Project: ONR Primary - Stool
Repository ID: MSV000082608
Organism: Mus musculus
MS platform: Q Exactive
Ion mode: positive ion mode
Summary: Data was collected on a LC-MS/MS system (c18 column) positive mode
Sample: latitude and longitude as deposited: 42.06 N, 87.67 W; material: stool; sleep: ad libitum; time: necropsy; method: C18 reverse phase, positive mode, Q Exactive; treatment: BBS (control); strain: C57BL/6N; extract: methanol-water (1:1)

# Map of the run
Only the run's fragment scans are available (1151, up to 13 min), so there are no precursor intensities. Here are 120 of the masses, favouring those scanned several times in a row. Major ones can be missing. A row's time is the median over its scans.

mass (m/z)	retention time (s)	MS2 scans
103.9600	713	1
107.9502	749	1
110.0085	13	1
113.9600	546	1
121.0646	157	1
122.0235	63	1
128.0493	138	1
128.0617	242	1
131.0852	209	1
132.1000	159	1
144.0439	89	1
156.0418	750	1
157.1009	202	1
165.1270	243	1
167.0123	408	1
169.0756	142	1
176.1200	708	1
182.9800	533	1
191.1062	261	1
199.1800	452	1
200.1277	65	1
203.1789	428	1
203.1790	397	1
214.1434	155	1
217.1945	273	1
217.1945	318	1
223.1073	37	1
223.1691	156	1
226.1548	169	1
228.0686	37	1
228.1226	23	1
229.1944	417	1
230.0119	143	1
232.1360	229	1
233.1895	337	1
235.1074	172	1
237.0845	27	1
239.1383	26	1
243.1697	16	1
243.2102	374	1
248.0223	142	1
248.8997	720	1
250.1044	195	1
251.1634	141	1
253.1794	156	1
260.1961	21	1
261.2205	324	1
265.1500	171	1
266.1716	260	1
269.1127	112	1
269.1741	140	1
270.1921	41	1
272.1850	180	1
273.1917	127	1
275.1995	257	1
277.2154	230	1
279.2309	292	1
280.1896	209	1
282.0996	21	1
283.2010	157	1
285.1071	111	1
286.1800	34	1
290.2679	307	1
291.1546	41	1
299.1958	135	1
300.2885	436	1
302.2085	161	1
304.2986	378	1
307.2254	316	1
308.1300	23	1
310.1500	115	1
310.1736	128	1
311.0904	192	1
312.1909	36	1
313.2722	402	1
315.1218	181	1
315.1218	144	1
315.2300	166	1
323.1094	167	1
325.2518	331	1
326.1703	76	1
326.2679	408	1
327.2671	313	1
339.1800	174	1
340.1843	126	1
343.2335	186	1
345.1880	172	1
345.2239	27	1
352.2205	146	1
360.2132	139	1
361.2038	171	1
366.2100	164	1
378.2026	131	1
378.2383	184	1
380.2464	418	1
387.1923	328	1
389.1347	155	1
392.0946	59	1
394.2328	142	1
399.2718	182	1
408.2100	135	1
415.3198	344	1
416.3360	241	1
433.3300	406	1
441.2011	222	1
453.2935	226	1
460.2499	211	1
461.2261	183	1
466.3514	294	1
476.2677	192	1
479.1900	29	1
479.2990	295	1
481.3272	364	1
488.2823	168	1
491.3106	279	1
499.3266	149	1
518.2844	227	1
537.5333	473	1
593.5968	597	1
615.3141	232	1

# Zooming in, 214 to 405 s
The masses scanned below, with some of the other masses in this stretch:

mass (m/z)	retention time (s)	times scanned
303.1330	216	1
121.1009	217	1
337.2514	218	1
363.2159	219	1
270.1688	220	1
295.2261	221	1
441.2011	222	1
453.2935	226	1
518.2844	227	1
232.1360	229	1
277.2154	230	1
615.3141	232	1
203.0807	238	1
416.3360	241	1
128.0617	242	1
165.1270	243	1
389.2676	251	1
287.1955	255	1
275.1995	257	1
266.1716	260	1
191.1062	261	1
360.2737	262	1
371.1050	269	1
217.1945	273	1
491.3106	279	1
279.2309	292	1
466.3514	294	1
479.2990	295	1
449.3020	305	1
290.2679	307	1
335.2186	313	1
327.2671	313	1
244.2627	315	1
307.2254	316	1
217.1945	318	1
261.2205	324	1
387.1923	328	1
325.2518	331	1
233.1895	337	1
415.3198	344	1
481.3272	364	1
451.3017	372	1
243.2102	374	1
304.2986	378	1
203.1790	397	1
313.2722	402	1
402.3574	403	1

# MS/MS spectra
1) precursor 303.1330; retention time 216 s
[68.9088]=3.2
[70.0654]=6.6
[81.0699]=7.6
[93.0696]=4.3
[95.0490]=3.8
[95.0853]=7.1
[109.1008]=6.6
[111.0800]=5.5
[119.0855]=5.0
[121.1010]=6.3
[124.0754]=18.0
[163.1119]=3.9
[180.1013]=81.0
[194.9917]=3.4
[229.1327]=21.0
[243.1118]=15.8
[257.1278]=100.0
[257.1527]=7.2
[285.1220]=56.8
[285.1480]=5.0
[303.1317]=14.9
Likely formula C16H18N2O4 ([M+H]+, ion C16H19N2O4+).
Peaks:
- 303.1317 = precursor
- 285.1220 = C16H17N2O3+ (loss of H2O)
- 257.1278 = C15H17N2O2+ (loss of CH2O2)
- 243.1118 = C14H15N2O2+ (loss of C2H4O2)
- 229.1327 = C14H17N2O+ (loss of C2H2O3)
- 180.1013 = C10H14NO2+ (loss of C6H5NO2)
- 124.0754 = C7H10NO+ (loss of C9H9NO3)
- 121.1010 = C9H13+ (loss of C7H6N2O4)
- 119.0855 = C9H11+ (loss of C7H8N2O4)
- 111.0800 = C7H11O+ (loss of C9H8N2O3)
- 109.1008 = C8H13+ (loss of C8H6N2O4)
- 95.0853 = C7H11+
- 93.0696 = C7H9+
- 81.0699 = C6H9+
- 70.0654 = C4H8N+
Chance of each structure for C16H18N2O4 [M+H]+:
- C=CC1=C(C)C(=CC2=C(C)C(CCC(=O)O)C(=O)N2)NC1=O (0.17)
- none of these (0.83)

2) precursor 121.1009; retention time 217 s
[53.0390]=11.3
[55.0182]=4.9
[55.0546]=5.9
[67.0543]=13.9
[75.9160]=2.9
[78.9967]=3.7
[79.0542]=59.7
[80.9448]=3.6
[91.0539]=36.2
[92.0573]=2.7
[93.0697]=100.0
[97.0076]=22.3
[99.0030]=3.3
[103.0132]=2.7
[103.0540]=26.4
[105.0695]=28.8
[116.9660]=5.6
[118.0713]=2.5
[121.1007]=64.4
The ion is C9H13+.
Peaks:
- 121.1007 = precursor
- 105.0695 = C8H9+ (loss of CH4)
- 93.0697 = C7H9+ (loss of C2H4)
- 91.0539 = C7H7+ (loss of C2H6)
- 79.0542 = C6H7+ (loss of C3H6)
- 67.0543 = C5H7+ (loss of C4H6)
- 55.0546 = C4H7+ (loss of C5H6)
- 53.0390 = C4H5+ (loss of C5H8)

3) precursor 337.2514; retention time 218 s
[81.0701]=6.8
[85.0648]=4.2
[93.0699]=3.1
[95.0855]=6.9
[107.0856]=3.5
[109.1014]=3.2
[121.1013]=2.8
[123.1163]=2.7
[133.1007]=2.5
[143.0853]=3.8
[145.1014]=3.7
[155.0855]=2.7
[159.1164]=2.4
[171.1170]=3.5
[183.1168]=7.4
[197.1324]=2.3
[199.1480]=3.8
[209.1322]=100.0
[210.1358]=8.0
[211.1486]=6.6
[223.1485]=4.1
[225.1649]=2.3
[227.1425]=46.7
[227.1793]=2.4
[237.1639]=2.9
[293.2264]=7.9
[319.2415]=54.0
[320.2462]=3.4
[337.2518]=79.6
Ion formula probably C24H33O+.
Peaks:
- 337.2518 = precursor
- 319.2415 = C24H31+ (loss of H2O)
- 293.2264 = C22H29+ (loss of C2H4O)
- 227.1425 = C16H19O+ (loss of C8H14)
- 223.1485 = C17H19+ (loss of C7H14O)
- 211.1486 = C16H19+ (loss of C8H14O)
- 209.1322 = C16H17+ (loss of C8H16O)
- 183.1168 = C14H15+ (loss of C10H18O)
- 95.0855 = C7H11+
- 85.0648 = C5H9O+
- 81.0701 = C6H9+

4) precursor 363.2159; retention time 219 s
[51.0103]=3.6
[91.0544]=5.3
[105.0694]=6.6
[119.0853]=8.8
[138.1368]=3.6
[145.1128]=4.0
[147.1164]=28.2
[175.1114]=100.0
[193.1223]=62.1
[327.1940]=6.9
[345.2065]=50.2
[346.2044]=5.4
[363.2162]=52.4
The ion is C21H31O5+.
Peaks:
- 363.2162 = precursor
- 345.2065 = C21H29O4+ (loss of H2O)
- 327.1940 = C21H27O3+ (loss of 2 H2O)
- 193.1223 = C12H17O2+ (loss of C9H14O3)
- 175.1114 = C12H15O+ (loss of C9H16O4)
- 147.1164 = C11H15+
- 119.0853 = C9H11+
- 105.0694 = C8H9+
- 91.0544 = C7H7+
Chance of each structure for C21H30O5 [M+H]+:
- Poststerone, CC(=O)C1CCC2(O)C3=CC(=O)C4CC(O)C(O)CC4(C)C3CCC12C (0.12)
- Chaetopenoid D, CCC(C=CC=CC(=O)OC1C=CC2=CC(O)C(O)CC2(C)C1C)CO (0.11)
- none of these (0.77)

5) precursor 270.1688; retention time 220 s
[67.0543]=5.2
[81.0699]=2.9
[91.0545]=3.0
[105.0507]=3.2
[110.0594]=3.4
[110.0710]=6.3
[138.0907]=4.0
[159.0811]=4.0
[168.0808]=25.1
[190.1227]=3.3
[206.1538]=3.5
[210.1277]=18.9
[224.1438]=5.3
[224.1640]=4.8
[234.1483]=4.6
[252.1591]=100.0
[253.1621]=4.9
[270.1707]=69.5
Ion formula probably C14H24NO4+.
Peaks:
- 270.1707 = precursor
- 252.1591 = C14H22NO3+ (loss of H2O)
- 234.1483 = C14H20NO2+ (loss of 2 H2O)
- 224.1640 = C13H22NO2+ (loss of CH2O2)
- 168.0808 = C12H10N+
- 67.0543 = C5H7+
Chance of each structure for C14H23NO4 [M+H]+:
- O=C(O)CCCCCCCC(=O)C=CC=NCCO (0.40)
- none of these (0.60)

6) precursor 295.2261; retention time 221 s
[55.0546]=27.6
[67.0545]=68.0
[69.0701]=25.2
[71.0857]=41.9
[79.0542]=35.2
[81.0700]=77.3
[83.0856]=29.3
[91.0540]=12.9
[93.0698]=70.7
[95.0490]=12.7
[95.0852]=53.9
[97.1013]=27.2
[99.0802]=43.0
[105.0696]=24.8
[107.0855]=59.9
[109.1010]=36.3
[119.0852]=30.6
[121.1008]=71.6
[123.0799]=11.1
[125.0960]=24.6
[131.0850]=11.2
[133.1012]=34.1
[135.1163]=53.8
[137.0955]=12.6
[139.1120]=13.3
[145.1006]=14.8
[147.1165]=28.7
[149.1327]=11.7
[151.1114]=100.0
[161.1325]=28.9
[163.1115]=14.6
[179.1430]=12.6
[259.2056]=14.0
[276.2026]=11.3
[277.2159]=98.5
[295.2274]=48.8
The ion is C18H31O3+.
Peaks:
- 295.2274 = precursor
- 277.2159 = C18H29O2+ (loss of H2O)
- 259.2056 = C18H27O+ (loss of 2 H2O)
- 179.1430 = C12H19O+ (loss of C6H12O2)
- 163.1115 = C11H15O+ (loss of C7H16O2)
- 161.1325 = C12H17+ (loss of C6H14O3)
- 151.1114 = C10H15O+ (loss of C8H16O2)
- 149.1327 = C11H17+ (loss of C7H14O3)
- 147.1165 = C11H15+ (loss of C7H16O3)
- 145.1006 = C11H13+
- 139.1120 = C9H15O+ (loss of C9H16O2)
- 137.0955 = C9H13O+ (loss of C9H18O2)
- 135.1163 = C10H15+ (loss of C8H16O3)
- 133.1012 = C10H13+ (loss of C8H18O3)
- 131.0850 = C10H11+
- 125.0960 = C8H13O+ (loss of C10H18O2)
- 123.0799 = C8H11O+ (loss of C10H20O2)
- 121.1008 = C9H13+ (loss of C9H18O3)
- 119.0852 = C9H11+ (loss of C9H20O3)
- 109.1010 = C8H13+ (loss of C10H18O3)
- 107.0855 = C8H11+ (loss of C10H20O3)
- 105.0696 = C8H9+ (loss of C10H22O3)
- 99.0802 = C6H11O+ (loss of C12H20O2)
- 97.1013 = C7H13+ (loss of C11H18O3)
- 95.0852 = C7H11+
- 95.0490 = C6H7O+
- 93.0698 = C7H9+
- 91.0540 = C7H7+
- 83.0856 = C6H11+
- 81.0700 = C6H9+
- 79.0542 = C6H7+
- 71.0857 = C5H11+
- 69.0701 = C5H9+
- 67.0545 = C5H7+
- 55.0546 = C4H7+

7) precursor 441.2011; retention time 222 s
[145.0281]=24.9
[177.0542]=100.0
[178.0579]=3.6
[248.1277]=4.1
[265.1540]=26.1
[M+H]+ of C24H28N2O6. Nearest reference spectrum Diferuloyl putrescine, COc1cc(C=CC(=O)NCCCCNC(=O)C=Cc2ccc(O)c(OC)c2)ccc1O; the fit is partial, so an isomer is as likely. Belongs to Phenols.
Peaks:
- 265.1540 = C14H21N2O3+ (loss of C10H8O3)
- 248.1277 = C14H18NO3+ (loss of C10H11NO3)
- 177.0542 = C10H9O3+
- 145.0281 = C9H5O2+

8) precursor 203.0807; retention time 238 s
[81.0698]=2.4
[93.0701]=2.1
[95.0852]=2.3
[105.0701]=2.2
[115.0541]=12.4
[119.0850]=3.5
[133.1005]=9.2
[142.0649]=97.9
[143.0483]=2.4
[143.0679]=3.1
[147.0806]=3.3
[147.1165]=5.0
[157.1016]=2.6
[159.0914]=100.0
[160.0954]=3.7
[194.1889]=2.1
The ion is C11H11N2O2+.
Peaks:
- 159.0914 = C10H11N2+ (loss of CO2)
- 142.0649 = C10H8N+ (loss of CH3NO2)
- 115.0541 = C9H7+ (loss of C2H4N2O2)

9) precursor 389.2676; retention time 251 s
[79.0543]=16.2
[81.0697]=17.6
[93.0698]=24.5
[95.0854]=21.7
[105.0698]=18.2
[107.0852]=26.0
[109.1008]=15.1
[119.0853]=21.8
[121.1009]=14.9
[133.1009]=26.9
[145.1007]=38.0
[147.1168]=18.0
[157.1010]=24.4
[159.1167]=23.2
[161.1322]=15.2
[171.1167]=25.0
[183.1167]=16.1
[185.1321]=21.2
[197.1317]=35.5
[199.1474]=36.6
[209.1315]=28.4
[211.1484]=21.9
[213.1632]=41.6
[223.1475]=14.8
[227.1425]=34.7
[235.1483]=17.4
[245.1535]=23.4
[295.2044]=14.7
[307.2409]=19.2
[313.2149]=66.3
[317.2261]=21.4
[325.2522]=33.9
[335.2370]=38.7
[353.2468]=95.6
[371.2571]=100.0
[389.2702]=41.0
The ion is C24H37O4+. Class: Steroids and steroid derivatives.
Peaks:
- 389.2702 = precursor
- 371.2571 = C24H35O3+ (loss of H2O)
- 353.2468 = C24H33O2+ (loss of 2 H2O)
- 335.2370 = C24H31O+ (loss of 3 H2O)
- 325.2522 = C23H33O+ (loss of CH2O2 + H2O)
- 317.2261 = C24H29+
- 313.2149 = C21H29O2+ (loss of C3H8O2)
- 307.2409 = C23H31+
- 295.2044 = C21H27O+
- 245.1535 = C16H21O2+ (loss of C8H16O2)
- 227.1425 = C16H19O+ (loss of C8H18O3)
- 213.1632 = C16H21+ (loss of C8H16O4)
- 211.1484 = C16H19+ (loss of C8H18O4)
- 209.1315 = C16H17+
- 199.1474 = C15H19+ (loss of C9H18O4)
- 197.1317 = C15H17+ (loss of C9H20O4)
- 185.1321 = C14H17+
- 183.1167 = C14H15+
- 171.1167 = C13H15+
- 161.1322 = C12H17+
- 159.1167 = C12H15+
- 157.1010 = C12H13+
- 147.1168 = C11H15+
- 145.1007 = C11H13+
- 133.1009 = C10H13+
- 121.1009 = C9H13+
- 119.0853 = C9H11+
- 109.1008 = C8H13+
- 107.0852 = C8H11+
- 105.0698 = C8H9+
- 95.0854 = C7H11+
- 93.0698 = C7H9+
- 81.0697 = C6H9+
- 79.0543 = C6H7+

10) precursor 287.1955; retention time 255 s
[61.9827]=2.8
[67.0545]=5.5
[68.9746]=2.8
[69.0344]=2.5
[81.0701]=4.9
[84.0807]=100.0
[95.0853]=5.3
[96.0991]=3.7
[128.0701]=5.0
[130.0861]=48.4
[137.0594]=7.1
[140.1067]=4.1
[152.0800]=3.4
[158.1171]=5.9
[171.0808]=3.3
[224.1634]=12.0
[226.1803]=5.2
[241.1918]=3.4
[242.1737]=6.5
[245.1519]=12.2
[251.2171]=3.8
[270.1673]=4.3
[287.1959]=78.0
Likely formula C14H26N2O4 ([M+H]+, ion C14H27N2O4+). Class: Carboxylic acids and derivatives.
Peaks:
- 287.1959 = precursor
- 242.1737 = C13H24NO3+ (loss of CH3NO)
- 226.1803 = C13H24NO2+ (loss of CH3NO2)
- 224.1634 = C13H22NO2+ (loss of CH5NO2)
- 158.1171 = C8H16NO2+ (loss of C6H11NO2)
- 140.1067 = C8H14NO+ (loss of C6H13NO3)
- 137.0594 = C8H9O2+
- 130.0861 = C6H12NO2+ (loss of C8H15NO2)
- 128.0701 = C6H10NO2+ (loss of C8H17NO2)
- 95.0853 = C7H11+ (loss of C7H16N2O4)
- 84.0807 = C5H10N+
- 81.0701 = C6H9+
- 67.0545 = C5H7+

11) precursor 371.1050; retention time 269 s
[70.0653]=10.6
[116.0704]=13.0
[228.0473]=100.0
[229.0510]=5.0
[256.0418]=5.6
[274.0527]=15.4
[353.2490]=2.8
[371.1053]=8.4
The ion is C19H19N2O4S+. Class: Carboxylic acids and derivatives.
Peaks:
- 371.1053 = precursor
- 274.0527 = C14H12NO3S+ (loss of C5H7NO)
- 256.0418 = C14H10NO2S+ (loss of C5H9NO2)
- 228.0473 = C13H10NOS+ (loss of C6H9NO3)
- 116.0704 = C5H10NO2+
- 70.0653 = C4H8N+

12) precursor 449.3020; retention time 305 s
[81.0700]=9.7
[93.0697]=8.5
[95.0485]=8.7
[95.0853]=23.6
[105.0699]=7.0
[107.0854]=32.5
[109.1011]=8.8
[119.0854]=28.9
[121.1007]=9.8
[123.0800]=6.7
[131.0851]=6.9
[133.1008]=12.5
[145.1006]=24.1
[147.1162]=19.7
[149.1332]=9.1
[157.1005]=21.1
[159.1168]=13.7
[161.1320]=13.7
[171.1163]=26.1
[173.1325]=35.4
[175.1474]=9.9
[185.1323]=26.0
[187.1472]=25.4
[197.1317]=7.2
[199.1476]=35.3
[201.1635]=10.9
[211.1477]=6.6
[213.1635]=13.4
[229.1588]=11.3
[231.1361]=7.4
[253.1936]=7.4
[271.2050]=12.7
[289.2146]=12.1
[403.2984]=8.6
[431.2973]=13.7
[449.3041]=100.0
The ion is C30H41O3+.
Peaks:
- 449.3041 = precursor
- 403.2984 = C29H39O+ (loss of CH2O2)
- 289.2146 = C19H29O2+ (loss of C11H12O)
- 271.2050 = C19H27O+ (loss of C11H14O2)
- 253.1936 = C19H25+ (loss of C11H16O3)
- 229.1588 = C16H21O+
- 213.1635 = C16H21+
- 211.1477 = C16H19+
- 201.1635 = C15H21+
- 199.1476 = C15H19+
- 197.1317 = C15H17+
- 187.1472 = C14H19+
- 185.1323 = C14H17+
- 175.1474 = C13H19+
- 173.1325 = C13H17+
- 171.1163 = C13H15+
- 161.1320 = C12H17+
- 159.1168 = C12H15+
- 157.1005 = C12H13+
- 149.1332 = C11H17+
- 147.1162 = C11H15+
- 145.1006 = C11H13+
- 133.1008 = C10H13+
- 131.0851 = C10H11+
- 123.0800 = C8H11O+
- 121.1007 = C9H13+
- 119.0854 = C9H11+
- 109.1011 = C8H13+
- 107.0854 = C8H11+
- 105.0699 = C8H9+
- 95.0853 = C7H11+
- 95.0485 = C6H7O+
- 93.0697 = C7H9+
- 81.0700 = C6H9+

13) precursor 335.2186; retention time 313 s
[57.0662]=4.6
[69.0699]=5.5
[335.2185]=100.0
The ion is C18H32NaO4+. This ion alone may not settle the call.
Peaks:
- 335.2185 = precursor
- 69.0699 = C5H9+

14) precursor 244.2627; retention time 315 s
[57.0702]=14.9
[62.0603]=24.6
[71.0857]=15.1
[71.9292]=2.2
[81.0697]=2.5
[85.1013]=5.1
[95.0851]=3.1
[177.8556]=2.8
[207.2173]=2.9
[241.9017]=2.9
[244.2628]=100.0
The ion is C15H34NO+.
Peaks:
- 244.2628 = precursor
- 95.0851 = C7H11+
- 85.1013 = C6H13+ (loss of C9H21NO)
- 81.0697 = C6H9+
- 71.0857 = C5H11+ (loss of C10H23NO)
- 62.0603 = C2H8NO+ (loss of C13H26)
- 57.0702 = C4H9+ (loss of C11H25NO)

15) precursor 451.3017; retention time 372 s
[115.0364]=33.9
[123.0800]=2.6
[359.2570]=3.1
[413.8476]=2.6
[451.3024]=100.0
The ion is C24H44NaO6+.
Peaks:
- 451.3024 = precursor
- 359.2570 = C23H35O3+
- 123.0800 = C8H11O+
- 115.0364 = C3H8NaO3+
Chance of each structure for C24H44O6 [M+Na]+:
- Sorbitan monooleate, CCCCCCCCC=CCCCCCCCC(=O)OCC(O)C1OCC(O)C1O (0.26)
- Triheptanoin, CCCCCCC(=O)OCC(COC(=O)CCCCCC)OC(=O)CCCCCC (0.05)
- none of these (0.69)

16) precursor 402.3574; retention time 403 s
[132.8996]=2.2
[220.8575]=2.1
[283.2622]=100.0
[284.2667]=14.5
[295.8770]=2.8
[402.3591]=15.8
The ion is C23H48NO4+.
Peaks:
- 402.3591 = precursor
- 283.2622 = C18H35O2+ (loss of C5H13NO2)

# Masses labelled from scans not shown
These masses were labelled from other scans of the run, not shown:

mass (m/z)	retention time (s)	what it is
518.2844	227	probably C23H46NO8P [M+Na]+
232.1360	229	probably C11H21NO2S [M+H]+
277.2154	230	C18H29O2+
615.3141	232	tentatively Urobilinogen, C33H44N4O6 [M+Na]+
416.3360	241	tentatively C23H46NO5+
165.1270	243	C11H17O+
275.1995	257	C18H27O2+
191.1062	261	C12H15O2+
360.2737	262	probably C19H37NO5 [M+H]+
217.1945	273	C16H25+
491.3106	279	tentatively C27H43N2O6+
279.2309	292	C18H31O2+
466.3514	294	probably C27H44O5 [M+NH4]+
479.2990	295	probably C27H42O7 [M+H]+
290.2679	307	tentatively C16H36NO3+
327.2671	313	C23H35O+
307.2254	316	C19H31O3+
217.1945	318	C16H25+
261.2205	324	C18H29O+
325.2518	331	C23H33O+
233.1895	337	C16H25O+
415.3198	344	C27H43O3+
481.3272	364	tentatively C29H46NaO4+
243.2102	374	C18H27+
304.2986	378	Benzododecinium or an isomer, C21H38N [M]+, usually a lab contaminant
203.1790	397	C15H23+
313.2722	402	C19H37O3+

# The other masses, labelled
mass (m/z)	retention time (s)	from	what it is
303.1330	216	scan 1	probably C16H18N2O4 [M+H]+
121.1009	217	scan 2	C9H13+
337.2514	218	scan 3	tentatively C24H33O+
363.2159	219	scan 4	C21H31O5+
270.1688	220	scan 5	tentatively C14H24NO4+
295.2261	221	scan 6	C18H31O3+
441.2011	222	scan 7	tentatively Diferuloyl putrescine or an isomer, C24H28N2O6 [M+H]+
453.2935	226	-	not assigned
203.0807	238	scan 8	C11H11N2O2+
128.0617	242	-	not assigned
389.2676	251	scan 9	C24H37O4+
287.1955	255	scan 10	probably C14H26N2O4 [M+H]+
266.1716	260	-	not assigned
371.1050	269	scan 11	C19H19N2O4S+
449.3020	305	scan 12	C30H41O3+
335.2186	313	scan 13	probably C18H32NaO4+
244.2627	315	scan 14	C15H34NO+
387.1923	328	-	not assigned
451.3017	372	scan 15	C24H44NaO6+
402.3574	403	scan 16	C23H48NO4+